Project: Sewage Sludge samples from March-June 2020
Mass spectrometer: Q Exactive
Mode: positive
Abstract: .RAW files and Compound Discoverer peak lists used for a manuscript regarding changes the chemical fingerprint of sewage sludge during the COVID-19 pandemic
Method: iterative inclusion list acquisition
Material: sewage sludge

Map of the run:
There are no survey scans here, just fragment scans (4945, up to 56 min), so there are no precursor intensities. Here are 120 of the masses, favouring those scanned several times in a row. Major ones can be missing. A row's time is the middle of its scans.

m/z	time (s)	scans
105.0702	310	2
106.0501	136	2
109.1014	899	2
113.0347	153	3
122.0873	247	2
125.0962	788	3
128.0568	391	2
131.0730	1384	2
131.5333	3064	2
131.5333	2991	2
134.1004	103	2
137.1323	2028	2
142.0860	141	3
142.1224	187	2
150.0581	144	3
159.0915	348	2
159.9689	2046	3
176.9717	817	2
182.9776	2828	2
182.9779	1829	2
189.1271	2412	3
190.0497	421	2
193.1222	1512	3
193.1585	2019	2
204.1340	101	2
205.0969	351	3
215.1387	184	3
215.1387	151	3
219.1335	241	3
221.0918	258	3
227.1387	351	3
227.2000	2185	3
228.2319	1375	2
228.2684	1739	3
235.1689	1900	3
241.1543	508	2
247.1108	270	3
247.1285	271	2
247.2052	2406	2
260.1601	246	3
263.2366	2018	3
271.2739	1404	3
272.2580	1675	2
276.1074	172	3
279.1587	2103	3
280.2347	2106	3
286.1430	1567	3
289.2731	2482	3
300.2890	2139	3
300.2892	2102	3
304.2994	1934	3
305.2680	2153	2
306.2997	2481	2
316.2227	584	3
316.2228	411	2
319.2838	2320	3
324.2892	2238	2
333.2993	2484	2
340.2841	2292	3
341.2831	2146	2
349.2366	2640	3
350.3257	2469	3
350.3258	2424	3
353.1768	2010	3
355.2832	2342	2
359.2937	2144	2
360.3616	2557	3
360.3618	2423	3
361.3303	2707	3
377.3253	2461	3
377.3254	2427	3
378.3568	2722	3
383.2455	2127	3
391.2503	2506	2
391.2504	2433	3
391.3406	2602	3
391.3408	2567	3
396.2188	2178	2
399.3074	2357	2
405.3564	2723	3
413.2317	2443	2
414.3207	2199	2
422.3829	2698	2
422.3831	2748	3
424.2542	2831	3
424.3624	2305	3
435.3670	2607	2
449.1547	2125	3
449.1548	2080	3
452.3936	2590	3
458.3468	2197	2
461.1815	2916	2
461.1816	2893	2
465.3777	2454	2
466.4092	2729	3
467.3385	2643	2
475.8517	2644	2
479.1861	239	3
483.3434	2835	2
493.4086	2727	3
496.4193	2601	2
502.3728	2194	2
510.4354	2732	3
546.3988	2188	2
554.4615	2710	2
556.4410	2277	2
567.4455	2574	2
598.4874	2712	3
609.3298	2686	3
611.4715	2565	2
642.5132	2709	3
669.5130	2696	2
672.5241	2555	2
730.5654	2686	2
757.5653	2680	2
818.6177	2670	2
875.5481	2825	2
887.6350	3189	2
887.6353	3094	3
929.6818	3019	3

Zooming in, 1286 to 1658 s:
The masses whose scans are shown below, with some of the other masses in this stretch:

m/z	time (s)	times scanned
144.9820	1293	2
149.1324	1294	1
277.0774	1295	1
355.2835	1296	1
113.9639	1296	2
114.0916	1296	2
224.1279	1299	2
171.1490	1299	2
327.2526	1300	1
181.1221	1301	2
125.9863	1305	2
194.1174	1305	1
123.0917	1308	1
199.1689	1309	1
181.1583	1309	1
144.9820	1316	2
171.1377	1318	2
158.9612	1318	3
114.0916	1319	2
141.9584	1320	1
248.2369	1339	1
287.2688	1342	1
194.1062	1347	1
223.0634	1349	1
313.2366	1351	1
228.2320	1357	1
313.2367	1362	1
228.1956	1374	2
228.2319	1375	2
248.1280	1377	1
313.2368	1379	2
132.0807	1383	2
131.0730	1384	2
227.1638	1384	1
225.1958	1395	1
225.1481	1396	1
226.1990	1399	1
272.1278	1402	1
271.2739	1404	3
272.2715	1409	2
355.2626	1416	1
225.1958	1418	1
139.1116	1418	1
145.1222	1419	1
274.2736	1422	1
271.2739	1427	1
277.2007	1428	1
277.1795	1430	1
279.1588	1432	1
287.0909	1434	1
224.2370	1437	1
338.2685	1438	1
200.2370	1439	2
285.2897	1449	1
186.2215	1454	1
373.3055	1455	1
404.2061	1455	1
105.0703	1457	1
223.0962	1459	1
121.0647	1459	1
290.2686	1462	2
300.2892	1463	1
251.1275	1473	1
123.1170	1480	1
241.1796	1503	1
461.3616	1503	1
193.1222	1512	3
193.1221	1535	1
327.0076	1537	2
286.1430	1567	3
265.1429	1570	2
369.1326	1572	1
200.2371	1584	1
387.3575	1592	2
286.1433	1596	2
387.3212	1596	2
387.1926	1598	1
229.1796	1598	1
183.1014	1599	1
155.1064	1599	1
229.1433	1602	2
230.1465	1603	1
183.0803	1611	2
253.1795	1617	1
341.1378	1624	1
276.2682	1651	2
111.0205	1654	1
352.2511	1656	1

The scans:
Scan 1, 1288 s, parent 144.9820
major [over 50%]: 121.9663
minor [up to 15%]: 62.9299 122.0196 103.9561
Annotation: Reads as inorganic or metal-containing ion.

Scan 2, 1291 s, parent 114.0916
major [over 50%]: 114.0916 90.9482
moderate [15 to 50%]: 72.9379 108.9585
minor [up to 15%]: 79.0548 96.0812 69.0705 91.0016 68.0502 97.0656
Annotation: Ion formula probably C6H12NO+. Much of the strong signal is not assigned to this ion.

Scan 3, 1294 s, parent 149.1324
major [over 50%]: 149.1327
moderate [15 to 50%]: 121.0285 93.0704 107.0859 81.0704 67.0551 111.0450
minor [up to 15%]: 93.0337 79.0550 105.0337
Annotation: Composition C11H17+; not identified further.
Peak assignments:
- 67.0551 C5H7+ (loss of C6H10)
- 79.0550 C6H7+ (loss of C5H10)
- 81.0704 C6H9+ (loss of C5H8)
- 93.0704 C7H9+ (loss of C4H8)
- 107.0859 C8H11+ (loss of C3H6)
- 149.1327 precursor

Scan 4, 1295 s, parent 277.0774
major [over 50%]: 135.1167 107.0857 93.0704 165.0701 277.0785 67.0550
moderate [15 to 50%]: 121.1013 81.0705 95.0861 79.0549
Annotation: Ion formula probably C19H14Cl+. This spectrum alone may not be enough to confirm it.

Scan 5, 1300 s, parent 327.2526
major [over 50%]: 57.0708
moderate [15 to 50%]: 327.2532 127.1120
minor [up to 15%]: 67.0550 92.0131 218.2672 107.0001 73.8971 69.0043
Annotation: Ion formula probably C19H35O4+.
Peak assignments:
- 57.0708 C4H9+
- 67.0550 C5H7+
- 127.1120 C8H15O+
- 327.2532 precursor

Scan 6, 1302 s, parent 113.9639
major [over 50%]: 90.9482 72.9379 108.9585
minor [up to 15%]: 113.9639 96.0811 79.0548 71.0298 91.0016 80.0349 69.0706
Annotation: Likely iron adduct ion: FeC2H4NO+.

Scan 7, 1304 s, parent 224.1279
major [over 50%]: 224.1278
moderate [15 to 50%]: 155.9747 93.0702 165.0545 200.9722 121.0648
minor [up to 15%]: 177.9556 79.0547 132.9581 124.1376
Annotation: Ion formula probably C12H18NO3+.
Peak assignments:
- 79.0547 C6H7+ (loss of C6H11NO3)
- 93.0702 C7H9+ (loss of C5H9NO3)
- 121.0648 C8H9O+ (loss of C4H9NO2)
- 165.0545 C9H9O3+ (loss of C3H9N)
- 224.1278 precursor

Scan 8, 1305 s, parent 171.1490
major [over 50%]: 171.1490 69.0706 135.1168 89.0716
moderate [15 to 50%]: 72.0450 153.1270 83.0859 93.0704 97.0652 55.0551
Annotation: Ion C9H19N2O+, likely [M+H]+ of C9H18N2O; structure open. A better scan would help confirm this.
Peak assignments:
- 55.0551 C4H7+ (loss of C5H12N2O)
- 69.0706 C5H9+ (loss of C4H10N2O)
- 72.0450 C3H6NO+ (loss of C6H13N)
- 83.0859 C6H11+ (loss of C3H8N2O)
- 89.0716 C3H9N2O+ (loss of C6H10)
- 93.0704 C7H9+
- 97.0652 C6H9O+ (loss of C3H10N2)
- 171.1490 precursor
Chance of each structure for C9H18N2O [M+H]+:
- 3-Cyclohexyl-1,1-dimethylurea, CN(C)C(=O)NC1CCCCC1 (0.46)
- other (0.54)

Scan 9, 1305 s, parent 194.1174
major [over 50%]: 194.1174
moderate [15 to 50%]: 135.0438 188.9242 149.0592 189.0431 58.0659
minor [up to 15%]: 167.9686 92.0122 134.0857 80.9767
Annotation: Composition C11H16NO2+; not identified further. A better scan would help confirm this.

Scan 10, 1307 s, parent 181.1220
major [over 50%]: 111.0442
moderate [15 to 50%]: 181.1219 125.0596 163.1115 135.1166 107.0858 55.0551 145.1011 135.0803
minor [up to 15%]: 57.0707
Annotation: Composition C11H17O2+; not identified further.
Peak assignments:
- 55.0551 C4H7+ (loss of C7H10O2)
- 57.0707 C4H9+ (loss of C7H8O2)
- 107.0858 C8H11+ (loss of C3H6O2)
- 111.0442 C6H7O2+ (loss of C5H10)
- 125.0596 C7H9O2+ (loss of C4H8)
- 135.0803 C9H11O+ (loss of C2H6O)
- 135.1166 C10H15+ (loss of CH2O2)
- 145.1011 C11H13+ (loss of 2 H2O)
- 163.1115 C11H15O+ (loss of H2O)
- 181.1219 precursor

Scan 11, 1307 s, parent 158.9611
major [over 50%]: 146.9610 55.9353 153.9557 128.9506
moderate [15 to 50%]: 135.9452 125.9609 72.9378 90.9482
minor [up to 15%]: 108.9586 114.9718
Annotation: Reads as inorganic or metal-containing ion.

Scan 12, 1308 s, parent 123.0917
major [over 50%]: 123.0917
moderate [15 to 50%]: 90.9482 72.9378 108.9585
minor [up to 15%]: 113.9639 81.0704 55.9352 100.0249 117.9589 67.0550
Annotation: Ion formula probably C7H11N2+. This spectrum alone may not be enough to confirm it.

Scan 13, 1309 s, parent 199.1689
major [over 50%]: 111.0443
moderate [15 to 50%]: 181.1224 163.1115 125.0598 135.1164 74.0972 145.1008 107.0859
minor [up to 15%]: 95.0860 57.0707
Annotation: Ion C12H23O2+, likely [M+H]+ of C12H22O2; structure open. Much of the strong signal is not assigned to this ion.

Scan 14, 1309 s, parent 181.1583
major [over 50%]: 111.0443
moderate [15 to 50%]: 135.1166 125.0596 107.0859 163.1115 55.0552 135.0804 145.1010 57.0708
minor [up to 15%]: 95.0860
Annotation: Elutes with scan 13, and together they fit one molecule, C12H22O2, as [M+H]+ there and [M+H-H2O]+ here. So this ion is probably C12H21O+.

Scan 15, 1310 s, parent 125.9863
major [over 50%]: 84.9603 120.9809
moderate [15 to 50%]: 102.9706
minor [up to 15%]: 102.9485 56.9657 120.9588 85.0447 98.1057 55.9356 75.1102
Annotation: Reads as inorganic or metal-containing ion.

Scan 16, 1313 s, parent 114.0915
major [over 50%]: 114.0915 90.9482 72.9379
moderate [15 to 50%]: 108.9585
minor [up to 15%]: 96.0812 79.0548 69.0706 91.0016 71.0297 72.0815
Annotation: Ion formula probably C6H12NO+. Much of the strong signal is not assigned to this ion.

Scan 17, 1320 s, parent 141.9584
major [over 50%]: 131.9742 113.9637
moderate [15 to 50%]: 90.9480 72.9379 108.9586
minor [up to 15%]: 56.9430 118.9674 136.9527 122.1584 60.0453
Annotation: Reads as inorganic or metal-containing ion.

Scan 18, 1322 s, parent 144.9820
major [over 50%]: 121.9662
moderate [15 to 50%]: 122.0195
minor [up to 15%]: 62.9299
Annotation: Reads as inorganic or metal-containing ion.

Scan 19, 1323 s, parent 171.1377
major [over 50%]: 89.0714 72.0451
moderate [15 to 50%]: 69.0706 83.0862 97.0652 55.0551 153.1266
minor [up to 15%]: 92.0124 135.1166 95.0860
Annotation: Ion C10H19O2+, likely [M+H]+ of C10H18O2; structure open.

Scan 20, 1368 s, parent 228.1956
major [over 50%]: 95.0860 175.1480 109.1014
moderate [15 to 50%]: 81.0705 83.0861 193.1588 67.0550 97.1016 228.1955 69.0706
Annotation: Composition C13H26NO2+; not identified further. Likely class: Fatty Acyls.
Peak assignments:
- 67.0550 C5H7+ (loss of C8H19NO2)
- 69.0706 C5H9+ (loss of C8H17NO2)
- 81.0705 C6H9+ (loss of C7H17NO2)
- 83.0861 C6H11+ (loss of C7H15NO2)
- 95.0860 C7H11+ (loss of C6H15NO2)
- 97.1016 C7H13+ (loss of C6H13NO2)
- 109.1014 C8H13+ (loss of C5H13NO2)
- 175.1480 C13H19+ (loss of 2 H2O + NH3)
- 193.1588 C13H21O+ (loss of H2O + NH3)
- 228.1955 precursor

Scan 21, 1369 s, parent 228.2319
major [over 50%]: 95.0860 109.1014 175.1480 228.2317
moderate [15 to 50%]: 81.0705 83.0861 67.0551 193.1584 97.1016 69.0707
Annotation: Composition C14H30NO+; not identified further.
Peak assignments:
- 67.0551 C5H7+
- 69.0707 C5H9+ (loss of C9H21NO)
- 81.0705 C6H9+
- 83.0861 C6H11+ (loss of C8H19NO)
- 95.0860 C7H11+
- 97.1016 C7H13+ (loss of C7H17NO)
- 109.1014 C8H13+
- 228.2317 precursor

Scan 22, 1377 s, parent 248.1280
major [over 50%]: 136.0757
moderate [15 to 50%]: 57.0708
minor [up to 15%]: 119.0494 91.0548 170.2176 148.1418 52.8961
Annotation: Composition C14H18NO3+; not identified further.
Peak assignments:
- 57.0708 C4H9+ (loss of C10H9NO3)
- 91.0548 C7H7+ (loss of C7H11NO3)
- 119.0494 C8H7O+ (loss of C6H11NO2)
- 136.0757 C8H10NO+ (loss of C6H8O2)
Chance of each structure:
- CC(C)CC1=NC(Cc2ccc(O)cc2)C(=O)O1 as [M+H]+ (in silico) (0.05)
- 3-(4-hydroxyphenyl)-2-(2-methylbutanoylamino)propanoic acid, CCC(C)C(=O)NC(Cc1ccc(O)cc1)C(=O)O as [M+H-H2O]+ (0.05)
- other (0.90)

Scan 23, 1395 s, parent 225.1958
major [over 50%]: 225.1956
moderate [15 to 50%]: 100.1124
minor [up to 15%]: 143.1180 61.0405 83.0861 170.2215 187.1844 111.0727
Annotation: [M+H]+ of C13H24N2O: Dicyclohexylurea, O=C(NC1CCCCC1)NC1CCCCC1.
Peak assignments:
- 83.0861 C6H11+ (loss of C7H14N2O)
- 100.1124 C6H14N+ (loss of C7H11NO)
- 143.1180 C7H15N2O+ (loss of C6H10)
- 225.1956 precursor
Chance of each structure for C13H24N2O [M+H]+:
- Dicyclohexylurea, O=C(NC1CCCCC1)NC1CCCCC1 (0.96)
- other (0.04)

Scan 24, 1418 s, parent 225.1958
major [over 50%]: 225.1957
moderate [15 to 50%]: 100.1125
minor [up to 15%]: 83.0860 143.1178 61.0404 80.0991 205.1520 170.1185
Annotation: [M+H]+ of C13H24N2O: Dicyclohexylurea, O=C(NC1CCCCC1)NC1CCCCC1.
Peak assignments:
- 83.0860 C6H11+ (loss of C7H14N2O)
- 100.1125 C6H14N+ (loss of C7H11NO)
- 143.1178 C7H15N2O+ (loss of C6H10)
- 225.1957 precursor
Chance of each structure for C13H24N2O [M+H]+:
- Dicyclohexylurea, O=C(NC1CCCCC1)NC1CCCCC1 (0.95)
- other (0.05)

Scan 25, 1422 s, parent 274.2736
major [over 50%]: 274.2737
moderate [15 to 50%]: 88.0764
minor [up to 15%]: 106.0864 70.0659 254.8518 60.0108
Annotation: Composition C16H36NO2+; not identified further.
Peak assignments:
- 70.0659 C4H8N+
- 88.0764 C4H10NO+ (loss of C12H26O)
- 106.0864 C4H12NO2+ (loss of C12H24)
- 274.2737 precursor

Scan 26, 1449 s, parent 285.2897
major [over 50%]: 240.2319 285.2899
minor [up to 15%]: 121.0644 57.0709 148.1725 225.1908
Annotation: Ion C17H37N2O+, likely [M+H]+ of C17H36N2O; structure open.
Peak assignments:
- 57.0709 C4H9+
- 240.2319 C15H30NO+ (loss of C2H7N)
- 285.2899 precursor
Chance of each structure for C17H36N2O [M+H]+:
- N-[3-(Dimethylamino)propyl]dodecanamide, CCCCCCCCCCCC(=O)NCCCN(C)C (0.46)
- N-[2-(dimethylamino)ethyl]tridecanamide, CCCCCCCCCCCCC(=O)NCCN(C)C (0.15)
- other (0.39)

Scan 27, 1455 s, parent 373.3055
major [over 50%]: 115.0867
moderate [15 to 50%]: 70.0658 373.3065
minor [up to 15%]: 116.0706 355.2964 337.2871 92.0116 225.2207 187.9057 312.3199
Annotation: Ion C20H41N2O4+, likely [M+H]+ of C20H40N2O4; structure open.
Peak assignments:
- 70.0658 C4H8N+
- 115.0867 C5H11N2O+
- 116.0706 C5H10NO2+
- 355.2964 C20H39N2O3+ (loss of H2O)
- 373.3065 precursor

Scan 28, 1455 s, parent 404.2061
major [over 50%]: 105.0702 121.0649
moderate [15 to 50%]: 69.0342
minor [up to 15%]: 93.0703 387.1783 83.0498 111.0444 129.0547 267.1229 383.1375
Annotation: Ion C22H30NO6+, likely [M+NH4]+ of C22H26O6; structure open.
Peak assignments:
- 69.0342 C4H5O+
- 83.0498 C5H7O+
- 93.0703 C7H9+
- 105.0702 C8H9+
- 111.0444 C6H7O2+
- 121.0649 C8H9O+
- 129.0547 C6H9O3+
- 267.1229 C14H19O5+ (loss of C8H11NO)
Chance of each structure for C22H26O6 [M+NH4]+:
- Cc1ccc(C2OC3COC(c4ccc(C)cc4)OC3C(C(O)CO)O2)cc1 (0.47)
- Cc1ccc(C2OCC(C(O)C(O)C3COC(c4ccc(C)cc4)O3)O2)cc1 (0.09)
- Cc1ccccc1C1OC2COC(c3ccccc3C)OC2C(C(O)CO)O1 (0.04)
- Cc1ccc(C2OCC(C3OC(c4ccc(C)cc4)OC3C(O)CO)O2)cc1 (0.03)
- other (0.37)

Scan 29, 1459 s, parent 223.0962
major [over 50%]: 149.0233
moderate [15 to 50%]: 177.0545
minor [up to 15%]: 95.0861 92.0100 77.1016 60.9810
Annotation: [M+H]+ of C12H14O4: Diethyl phthalate, CCOC(=O)c1ccccc1C(=O)OCC.
Peak assignments:
- 95.0861 C7H11+ (loss of C5H4O4)
- 149.0233 C8H5O3+ (loss of C4H10O)
- 177.0545 C10H9O3+ (loss of C2H6O)
Chance of each structure for C12H14O4 [M+H]+:
- Diethyl phthalate, CCOC(=O)c1ccccc1C(=O)OCC (0.92)
- other (0.08)

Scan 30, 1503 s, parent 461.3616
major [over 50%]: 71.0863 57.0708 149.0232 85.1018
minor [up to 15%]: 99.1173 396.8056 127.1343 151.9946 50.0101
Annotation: Tentatively CC(C)CCCCCCCCOC(=O)c1ccccc1C(=O)OCCCCCCCC(C)C or a related isomer (C29H48O4, [M+H]+).
Peak assignments:
- 57.0708 C4H9+
- 71.0863 C5H11+
- 85.1018 C6H13+
- 99.1173 C7H15+
- 149.0232 C8H5O3+
Chance of each structure for C29H48O4 [M+H]+:
- CC(C)CCCCCCCCOC(=O)c1ccccc1C(=O)OCCCCCCCC(C)C (0.16)
- 1-O-decyl 2-O-undecyl benzene-1,2-dicarboxylate, CCCCCCCCCCCOC(=O)c1ccccc1C(=O)OCCCCCCCCCC (0.08)
- CC(C)CCCCCCCCCCOC(=O)c1ccccc1C(=O)OCCCCCC(C)C (0.05)
- 1-O-decyl 2-O-(9-methyldecyl) benzene-1,2-dicarboxylate, CCCCCCCCCCOC(=O)c1ccccc1C(=O)OCCCCCCCCC(C)C (0.04)
- 2-O-(8-methylnonyl) 1-O-undecyl benzene-1,2-dicarboxylate, CCCCCCCCCCCOC(=O)c1ccccc1C(=O)OCCCCCCCC(C)C (0.03)
- other (0.64)

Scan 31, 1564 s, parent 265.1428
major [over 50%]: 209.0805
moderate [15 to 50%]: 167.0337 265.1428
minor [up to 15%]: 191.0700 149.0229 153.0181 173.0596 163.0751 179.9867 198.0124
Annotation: Ion C15H21O4+, likely [M+H]+ of C15H20O4; structure open.
Peak assignments:
- 149.0229 C8H5O3+ (loss of C7H16O)
- 153.0181 C7H5O4+ (loss of C8H16)
- 163.0751 C10H11O2+ (loss of C5H10O2)
- 167.0337 C8H7O4+ (loss of C7H14)
- 191.0700 C11H11O3+ (loss of C4H10O)
- 209.0805 C11H13O4+ (loss of C4H8)
- 265.1428 precursor
Chance of each structure for C15H20O4 [M+H]+:
- CC(C)=CCc1c(O)cc(O)c(C(=O)C(C)C)c1O (0.34)
- CC(C)=CCC1=C(O)C(=O)C(C(=O)CC(C)C)=C1O (0.07)
- other (0.59)

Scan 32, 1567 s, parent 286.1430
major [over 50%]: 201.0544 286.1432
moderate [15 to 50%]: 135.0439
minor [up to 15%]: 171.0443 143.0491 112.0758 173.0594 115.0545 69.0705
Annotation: Composition C17H20NO3+; not identified further. Likely class: Benzodioxoles.
Peak assignments:
- 112.0758 C6H10NO+ (loss of C11H10O2)
- 115.0545 C9H7+ (loss of C8H13NO3)
- 135.0439 C8H7O2+ (loss of C9H13NO)
- 143.0491 C10H7O+ (loss of C7H13NO2)
- 171.0443 C11H7O2+ (loss of C6H13NO)
- 173.0594 C11H9O2+ (loss of C6H11NO)
- 201.0544 C12H9O3+ (loss of C5H11N)
- 286.1432 precursor

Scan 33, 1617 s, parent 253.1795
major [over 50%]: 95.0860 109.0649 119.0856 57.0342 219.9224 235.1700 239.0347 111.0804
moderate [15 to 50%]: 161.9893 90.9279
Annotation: Composition C15H25O3+; not identified further.
Peak assignments:
- 57.0342 C3H5O+ (loss of C12H20O2)
- 95.0860 C7H11+ (loss of C8H14O3)
- 109.0649 C7H9O+ (loss of C8H16O2)
- 111.0804 C7H11O+ (loss of C8H14O2)
- 119.0856 C9H11+ (loss of C6H14O3)
- 235.1700 C15H23O2+ (loss of H2O)

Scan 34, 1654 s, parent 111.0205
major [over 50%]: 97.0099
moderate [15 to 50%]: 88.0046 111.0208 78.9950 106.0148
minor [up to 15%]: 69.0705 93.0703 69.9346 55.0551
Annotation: Losses from the precursor: CH4O to 78.9950.

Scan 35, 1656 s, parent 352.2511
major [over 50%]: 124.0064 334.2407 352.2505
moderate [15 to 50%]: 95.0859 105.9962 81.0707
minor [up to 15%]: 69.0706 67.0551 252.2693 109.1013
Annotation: Ion C17H38NO4S+, likely [M+H]+ of C17H37NO4S; structure open.
Peak assignments:
- 67.0551 C5H7+
- 69.0706 C5H9+
- 81.0707 C6H9+
- 95.0859 C7H11+
- 105.9962 C2H4NO2S+
- 109.1013 C8H13+
- 124.0064 C2H6NO3S+
- 252.2693 C17H34N+
- 352.2505 precursor

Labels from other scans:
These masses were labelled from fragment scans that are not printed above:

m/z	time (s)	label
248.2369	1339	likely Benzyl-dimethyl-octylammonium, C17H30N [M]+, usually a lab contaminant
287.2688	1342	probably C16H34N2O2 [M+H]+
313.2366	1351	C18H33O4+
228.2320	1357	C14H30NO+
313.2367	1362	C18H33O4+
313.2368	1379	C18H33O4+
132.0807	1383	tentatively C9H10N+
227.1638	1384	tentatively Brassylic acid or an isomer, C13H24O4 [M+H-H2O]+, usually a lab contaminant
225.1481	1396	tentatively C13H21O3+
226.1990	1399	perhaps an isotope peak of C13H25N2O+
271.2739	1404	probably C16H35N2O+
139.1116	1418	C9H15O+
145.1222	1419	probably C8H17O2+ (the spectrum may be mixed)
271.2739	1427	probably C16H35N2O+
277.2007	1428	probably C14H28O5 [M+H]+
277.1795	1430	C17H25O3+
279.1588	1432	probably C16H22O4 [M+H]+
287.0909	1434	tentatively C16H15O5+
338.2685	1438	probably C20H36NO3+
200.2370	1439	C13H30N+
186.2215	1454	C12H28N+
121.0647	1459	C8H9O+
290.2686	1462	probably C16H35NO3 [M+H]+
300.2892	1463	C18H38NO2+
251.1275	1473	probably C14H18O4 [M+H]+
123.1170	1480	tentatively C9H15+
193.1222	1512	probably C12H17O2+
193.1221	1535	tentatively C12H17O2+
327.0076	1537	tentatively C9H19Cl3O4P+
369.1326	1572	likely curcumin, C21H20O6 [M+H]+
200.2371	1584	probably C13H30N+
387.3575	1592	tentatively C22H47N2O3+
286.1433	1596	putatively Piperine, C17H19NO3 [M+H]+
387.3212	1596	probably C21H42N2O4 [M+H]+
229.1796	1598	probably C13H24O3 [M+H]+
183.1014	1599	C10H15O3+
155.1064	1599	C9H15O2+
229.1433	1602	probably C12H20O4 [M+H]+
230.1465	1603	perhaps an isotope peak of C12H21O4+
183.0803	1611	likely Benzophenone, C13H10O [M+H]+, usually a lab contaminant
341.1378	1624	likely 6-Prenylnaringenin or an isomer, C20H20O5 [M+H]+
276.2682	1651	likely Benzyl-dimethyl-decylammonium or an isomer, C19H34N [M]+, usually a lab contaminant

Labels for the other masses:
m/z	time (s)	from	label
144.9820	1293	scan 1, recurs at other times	probably an inorganic or metal-containing ion (perhaps background, or a peak's tail)
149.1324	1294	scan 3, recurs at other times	C11H17+ (perhaps background, or a peak's tail)
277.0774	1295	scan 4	tentatively C19H14Cl+
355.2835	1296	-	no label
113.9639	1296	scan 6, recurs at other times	probably an iron adduct ion (perhaps background, or a peak's tail)
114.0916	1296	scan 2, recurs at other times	tentatively C6H12NO+ (the spectrum may be mixed) (perhaps background, or a peak's tail)
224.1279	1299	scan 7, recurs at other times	tentatively C12H18NO3+ (perhaps background, or a peak's tail)
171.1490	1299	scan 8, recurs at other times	probably C9H18N2O [M+H]+ (perhaps background, or a peak's tail)
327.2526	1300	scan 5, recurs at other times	tentatively C19H35O4+ (perhaps background, or a peak's tail)
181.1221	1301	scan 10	C11H17O2+
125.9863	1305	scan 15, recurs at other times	probably an inorganic or metal-containing ion (perhaps background, or a peak's tail)
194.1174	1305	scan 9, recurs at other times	probably C11H16NO2+ (perhaps background, or a peak's tail)
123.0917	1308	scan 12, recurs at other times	tentatively C7H11N2+ (perhaps background, or a peak's tail)
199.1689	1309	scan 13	probably C12H22O2 [M+H]+ (the spectrum may be mixed)
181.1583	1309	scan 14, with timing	probably [M+H-H2O]+ of the molecule that gives 199.1689 (C12H22O2)
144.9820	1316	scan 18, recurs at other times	probably an inorganic or metal-containing ion (perhaps background, or a peak's tail)
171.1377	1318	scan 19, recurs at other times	probably C10H18O2 [M+H]+ (perhaps background, or a peak's tail)
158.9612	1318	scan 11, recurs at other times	probably an inorganic or metal-containing ion (perhaps background, or a peak's tail)
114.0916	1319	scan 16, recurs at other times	tentatively C6H12NO+ (the spectrum may be mixed) (perhaps background, or a peak's tail)
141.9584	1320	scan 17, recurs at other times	probably an inorganic or metal-containing ion (perhaps background, or a peak's tail)
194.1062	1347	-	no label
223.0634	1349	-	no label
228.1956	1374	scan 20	C13H26NO2+
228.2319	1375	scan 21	C14H30NO+
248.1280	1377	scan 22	C14H18NO3+
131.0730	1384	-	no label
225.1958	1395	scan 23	Dicyclohexylurea, C13H24N2O [M+H]+, usually a lab contaminant
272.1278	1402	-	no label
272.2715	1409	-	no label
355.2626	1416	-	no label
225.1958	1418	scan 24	Dicyclohexylurea, C13H24N2O [M+H]+, usually a lab contaminant
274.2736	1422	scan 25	C16H36NO2+
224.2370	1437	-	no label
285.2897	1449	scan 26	probably C17H36N2O [M+H]+
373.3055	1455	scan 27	probably C20H40N2O4 [M+H]+
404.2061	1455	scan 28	probably C22H26O6 [M+NH4]+
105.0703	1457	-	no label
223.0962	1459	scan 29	Diethyl phthalate, C12H14O4 [M+H]+, usually a lab contaminant
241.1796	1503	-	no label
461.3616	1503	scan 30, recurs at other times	tentatively CC(C)CCCCCCCCOC(=O)c1ccccc1C(=O)OCCCCCCCC(C)C or an isomer, C29H48O4 [M+H]+, usually a lab contaminant (perhaps background, or a peak's tail)
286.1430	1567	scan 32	C17H20NO3+
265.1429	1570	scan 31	probably C15H20O4 [M+H]+
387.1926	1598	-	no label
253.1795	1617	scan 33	C15H25O3+
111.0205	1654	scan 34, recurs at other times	no label (perhaps background, or a peak's tail)
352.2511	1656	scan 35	probably C17H37NO4S [M+H]+

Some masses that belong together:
- At 1309 s, 2 masses probably come from one molecule, C12H22O2: 199.1689 [M+H]+ and 181.1583 [M+H-H2O]+.